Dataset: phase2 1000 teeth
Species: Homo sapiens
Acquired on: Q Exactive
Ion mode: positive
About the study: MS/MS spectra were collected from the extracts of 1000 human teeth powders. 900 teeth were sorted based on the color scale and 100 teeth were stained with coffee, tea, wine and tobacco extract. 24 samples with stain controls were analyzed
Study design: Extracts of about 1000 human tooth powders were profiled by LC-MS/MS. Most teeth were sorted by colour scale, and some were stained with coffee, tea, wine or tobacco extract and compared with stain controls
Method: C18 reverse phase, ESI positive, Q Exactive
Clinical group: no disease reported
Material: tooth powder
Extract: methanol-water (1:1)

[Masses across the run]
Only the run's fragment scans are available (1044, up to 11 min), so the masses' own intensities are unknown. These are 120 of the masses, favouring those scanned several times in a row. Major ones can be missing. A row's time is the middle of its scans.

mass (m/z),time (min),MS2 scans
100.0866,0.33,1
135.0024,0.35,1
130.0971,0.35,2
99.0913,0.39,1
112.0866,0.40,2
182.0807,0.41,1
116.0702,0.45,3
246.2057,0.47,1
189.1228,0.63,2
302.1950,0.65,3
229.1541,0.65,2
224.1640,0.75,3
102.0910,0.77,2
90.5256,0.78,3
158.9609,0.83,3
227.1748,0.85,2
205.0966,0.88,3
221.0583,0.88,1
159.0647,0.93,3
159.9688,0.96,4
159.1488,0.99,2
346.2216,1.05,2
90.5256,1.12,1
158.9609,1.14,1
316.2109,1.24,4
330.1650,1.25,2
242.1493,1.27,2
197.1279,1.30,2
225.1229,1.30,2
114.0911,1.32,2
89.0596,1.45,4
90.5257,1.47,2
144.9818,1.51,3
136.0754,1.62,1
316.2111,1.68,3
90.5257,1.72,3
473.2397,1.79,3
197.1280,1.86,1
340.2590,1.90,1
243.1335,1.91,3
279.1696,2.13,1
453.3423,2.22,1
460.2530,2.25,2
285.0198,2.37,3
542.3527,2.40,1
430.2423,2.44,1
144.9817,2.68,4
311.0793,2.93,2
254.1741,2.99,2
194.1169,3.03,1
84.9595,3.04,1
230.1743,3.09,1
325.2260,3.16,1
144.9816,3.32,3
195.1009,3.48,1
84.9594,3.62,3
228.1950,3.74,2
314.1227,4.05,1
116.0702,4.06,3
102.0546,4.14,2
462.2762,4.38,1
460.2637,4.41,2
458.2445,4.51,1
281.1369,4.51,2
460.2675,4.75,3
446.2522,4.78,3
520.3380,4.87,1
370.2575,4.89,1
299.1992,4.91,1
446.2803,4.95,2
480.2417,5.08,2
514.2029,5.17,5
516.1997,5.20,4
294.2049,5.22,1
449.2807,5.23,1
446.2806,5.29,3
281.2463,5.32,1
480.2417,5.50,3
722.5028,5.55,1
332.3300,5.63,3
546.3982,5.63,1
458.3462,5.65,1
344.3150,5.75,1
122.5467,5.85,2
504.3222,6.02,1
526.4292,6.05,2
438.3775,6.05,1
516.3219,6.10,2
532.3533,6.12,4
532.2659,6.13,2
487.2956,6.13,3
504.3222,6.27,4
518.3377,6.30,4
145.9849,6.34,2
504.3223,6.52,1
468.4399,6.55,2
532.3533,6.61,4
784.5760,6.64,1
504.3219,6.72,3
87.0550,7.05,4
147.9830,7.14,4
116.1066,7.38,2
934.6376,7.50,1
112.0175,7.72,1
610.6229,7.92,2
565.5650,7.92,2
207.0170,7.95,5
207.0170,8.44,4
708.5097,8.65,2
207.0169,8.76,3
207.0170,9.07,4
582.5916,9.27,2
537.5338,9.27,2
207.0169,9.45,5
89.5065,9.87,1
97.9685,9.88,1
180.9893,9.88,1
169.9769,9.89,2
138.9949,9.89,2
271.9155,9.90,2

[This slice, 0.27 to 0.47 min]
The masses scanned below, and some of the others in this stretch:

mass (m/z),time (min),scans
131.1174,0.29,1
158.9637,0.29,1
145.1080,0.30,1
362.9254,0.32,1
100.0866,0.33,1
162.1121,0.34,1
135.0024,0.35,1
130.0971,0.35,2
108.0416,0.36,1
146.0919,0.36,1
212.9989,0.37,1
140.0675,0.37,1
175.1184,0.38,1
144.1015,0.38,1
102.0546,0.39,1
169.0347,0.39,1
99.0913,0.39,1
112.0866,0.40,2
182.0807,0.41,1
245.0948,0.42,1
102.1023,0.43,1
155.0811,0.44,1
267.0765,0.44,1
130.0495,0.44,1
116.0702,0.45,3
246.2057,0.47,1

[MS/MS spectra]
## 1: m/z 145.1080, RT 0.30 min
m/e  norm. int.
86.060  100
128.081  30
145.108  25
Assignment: [M+H]+ of C5H12N4O, probably 4-guanidinobutanamide, NC(=O)CCCN=C(N)N. Class: Carboxylic acids and derivatives.
Candidates for C5H12N4O [M+H]+, with the chance of each:
  4-guanidinobutanamide, NC(=O)CCCN=C(N)N 0.86
  4-(hydrazinylmethylideneamino)butanamide, NN=CNCCCC(N)=O 0.04
  none of these 0.10
Assigned peaks:
  86.060: C4H8NO+
  128.081: C5H10N3O+
  145.108: C5H13N4O+ (precursor)

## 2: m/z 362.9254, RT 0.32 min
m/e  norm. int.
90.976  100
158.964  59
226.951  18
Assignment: Likely salt cluster ion.

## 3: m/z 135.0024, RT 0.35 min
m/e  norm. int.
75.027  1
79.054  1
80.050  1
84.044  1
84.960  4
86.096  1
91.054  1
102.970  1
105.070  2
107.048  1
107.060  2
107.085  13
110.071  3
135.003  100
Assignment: No formula scored well. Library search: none.

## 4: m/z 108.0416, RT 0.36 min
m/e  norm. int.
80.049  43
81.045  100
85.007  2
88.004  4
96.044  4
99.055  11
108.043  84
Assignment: No formula scored well. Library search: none.

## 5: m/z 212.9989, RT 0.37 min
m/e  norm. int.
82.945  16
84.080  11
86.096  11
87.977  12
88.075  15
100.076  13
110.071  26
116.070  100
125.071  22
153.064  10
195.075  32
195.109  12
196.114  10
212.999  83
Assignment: No formula scored well. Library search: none.

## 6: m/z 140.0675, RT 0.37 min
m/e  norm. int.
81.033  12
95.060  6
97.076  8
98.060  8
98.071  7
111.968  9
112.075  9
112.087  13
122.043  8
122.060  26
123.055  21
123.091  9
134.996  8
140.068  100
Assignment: Ion formula C5H11NNaO2+; adduct and structure open. Another ion of the same compound would help confirm this.

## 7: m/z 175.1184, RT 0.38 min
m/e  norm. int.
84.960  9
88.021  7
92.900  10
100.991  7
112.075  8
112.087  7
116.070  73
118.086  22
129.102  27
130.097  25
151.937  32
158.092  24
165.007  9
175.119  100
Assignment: Tentatively Arginine, NC(N)=NCCCC(N)C(=O)O (C6H14N4O2, [M+H]+).
Candidates for C6H14N4O2 [M+H]+, with the chance of each:
  Arginine, NC(N)=NCCCC(N)C(=O)O 0.59
  2-amino-4-[carbamimidoyl(methyl)amino]butanoic acid, CN(CCC(N)C(=O)O)C(=N)N 0.04
  none of these 0.37
Assigned peaks:
  112.087: C5H10N3+
  116.070: C5H10NO2+
  118.086: C5H12NO2+
  130.097: C5H12N3O+
  158.092: C6H12N3O2+
  175.119: C6H15N4O2+ (precursor)

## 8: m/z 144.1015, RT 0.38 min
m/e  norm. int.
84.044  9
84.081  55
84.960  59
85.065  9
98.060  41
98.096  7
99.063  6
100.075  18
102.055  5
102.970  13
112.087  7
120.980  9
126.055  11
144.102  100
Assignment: Ion formula C7H14NO2+; adduct and structure open.
Assigned peaks:
  84.044: C4H6NO+
  84.081: C5H10N+
  85.065: C5H9O+
  98.060: C5H8NO+
  98.096: C6H12N+
  100.075: C5H10NO+
  102.055: C4H8NO2+
  144.102: C7H14NO2+ (precursor)

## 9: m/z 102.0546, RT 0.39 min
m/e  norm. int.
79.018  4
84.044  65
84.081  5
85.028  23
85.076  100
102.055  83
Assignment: C4H8NO2+; most likely C4H7NO2 as [M+H]+. No structure assigned.

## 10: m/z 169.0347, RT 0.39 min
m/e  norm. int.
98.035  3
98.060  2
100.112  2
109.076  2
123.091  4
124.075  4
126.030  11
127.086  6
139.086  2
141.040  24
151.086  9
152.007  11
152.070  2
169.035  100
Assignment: Tentatively Uric acid, O=c1[nH]c(=O)c2[nH]c(O)nc2[nH]1 (C5H4N4O3, [M+H]+).
Candidates for C5H4N4O3 [M+H]+, with the chance of each:
  Uric acid, O=c1[nH]c(=O)c2[nH]c(O)nc2[nH]1 0.58
  none of these 0.42
Assigned peaks:
  98.035: C3H4N3O+
  126.030: C4H4N3O2+
  141.040: C4H5N4O2+
  169.035: C5H5N4O3+ (precursor)

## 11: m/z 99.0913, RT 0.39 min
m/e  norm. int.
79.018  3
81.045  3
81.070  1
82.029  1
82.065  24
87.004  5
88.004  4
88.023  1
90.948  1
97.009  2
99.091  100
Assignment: C5H11N2+; most likely C5H10N2 as [M+H]+. No structure assigned.
Assigned peaks:
  82.065: C5H8N+
  99.091: C5H11N2+ (precursor)

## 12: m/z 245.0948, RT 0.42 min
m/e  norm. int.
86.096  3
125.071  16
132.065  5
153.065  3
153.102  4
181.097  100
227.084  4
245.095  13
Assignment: Tentatively Cyclo(L-Pro-OMet), C[S+]([O-])CCC1NC(=O)C2CCCN2C1=O or a related isomer (C10H16N2O3S, [M+H]+).
Assigned peaks:
  125.071: C6H9N2O+
  132.065: C5H10NO3+
  181.097: C9H13N2O2+
  245.095: C10H17N2O3S+ (precursor)

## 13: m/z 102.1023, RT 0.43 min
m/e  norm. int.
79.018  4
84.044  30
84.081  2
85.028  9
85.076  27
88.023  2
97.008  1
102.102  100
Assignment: C4H12N3+; most likely C4H11N3 as [M+H]+. No structure assigned.

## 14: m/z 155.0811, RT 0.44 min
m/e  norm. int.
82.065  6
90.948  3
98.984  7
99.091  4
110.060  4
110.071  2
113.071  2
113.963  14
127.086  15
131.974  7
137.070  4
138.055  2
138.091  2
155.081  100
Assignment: C7H11N2O2+; most likely C7H10N2O2 as [M+H]+. No structure assigned.
Candidates for C7H10N2O2 [M+H]+, with the chance of each:
  Cyclo-prolylglycine, O=C1NCC(=O)N2CCCC12 0.49
  none of these 0.51
Assigned peaks:
  82.065: C5H8N+
  99.091: C5H11N2+
  110.060: C6H8NO+
  113.071: C5H9N2O+
  127.086: C6H11N2O+
  137.070: C7H9N2O+
  138.055: C7H8NO2+
  155.081: C7H11N2O2+ (precursor)

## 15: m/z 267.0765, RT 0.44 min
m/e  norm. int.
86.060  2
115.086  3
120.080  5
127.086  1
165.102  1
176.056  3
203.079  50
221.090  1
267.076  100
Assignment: Appears at about the same time as scan 12, and the two masses fit one molecule, C10H16N2O3S, as [M+H]+ there and [M+Na]+ here. The ion is then C10H16N2NaO3S+.
Candidates for C10H16N2O3S [M+Na]+, with the chance of each:
  Cyclo(L-Pro-OMet), C[S+]([O-])CCC1NC(=O)C2CCCN2C1=O 0.45
  none of these 0.55
Assigned peaks:
  115.086: C5H11N2O+
  120.080: C8H10N+
  203.079: C9H12N2NaO2+
  267.076: C10H16N2NaO3S+ (precursor)

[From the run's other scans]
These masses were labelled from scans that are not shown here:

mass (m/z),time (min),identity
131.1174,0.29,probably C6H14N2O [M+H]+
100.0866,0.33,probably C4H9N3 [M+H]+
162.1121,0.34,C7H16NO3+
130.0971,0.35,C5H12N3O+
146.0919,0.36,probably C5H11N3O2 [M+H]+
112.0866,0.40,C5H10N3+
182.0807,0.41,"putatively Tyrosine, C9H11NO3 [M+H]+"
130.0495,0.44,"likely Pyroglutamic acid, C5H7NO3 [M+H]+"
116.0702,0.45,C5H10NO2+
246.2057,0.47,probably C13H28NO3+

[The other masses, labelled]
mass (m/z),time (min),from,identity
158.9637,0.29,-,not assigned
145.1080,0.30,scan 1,"likely 4-guanidinobutanamide, C5H12N4O [M+H]+"
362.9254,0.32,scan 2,probably a salt cluster ion
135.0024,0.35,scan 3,not assigned
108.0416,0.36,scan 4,not assigned
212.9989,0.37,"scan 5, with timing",probably [M+2Na-H]+ of the molecule that gives 169.0347 (tentatively Uric acid)
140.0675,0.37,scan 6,probably C5H11NNaO2+
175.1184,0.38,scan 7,"tentatively Arginine, C6H14N4O2 [M+H]+"
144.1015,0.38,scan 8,C7H14NO2+
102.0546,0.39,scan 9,probably C4H7NO2 [M+H]+
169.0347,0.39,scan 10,"tentatively Uric acid, C5H4N4O3 [M+H]+"
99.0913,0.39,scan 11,probably C5H10N2 [M+H]+
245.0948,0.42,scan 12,"tentatively Cyclo(L-Pro-OMet) or an isomer, C10H16N2O3S [M+H]+"
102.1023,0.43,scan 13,probably C4H11N3 [M+H]+
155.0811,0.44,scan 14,probably C7H10N2O2 [M+H]+
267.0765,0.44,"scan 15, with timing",probably [M+Na]+ of the molecule that gives 245.0948 (tentatively Cyclo(L-Pro-OMet) or an isomer)

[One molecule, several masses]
- At 0.39 min, 2 masses probably come from one molecule, tentatively Uric acid (C5H4N4O3): 169.0347 [M+H]+ and 212.9989 [M+2Na-H]+.
- At 0.42 min, 2 masses probably come from one molecule, tentatively Cyclo(L-Pro-OMet) or an isomer (C10H16N2O3S): 245.0948 [M+H]+ and 267.0765 [M+Na]+.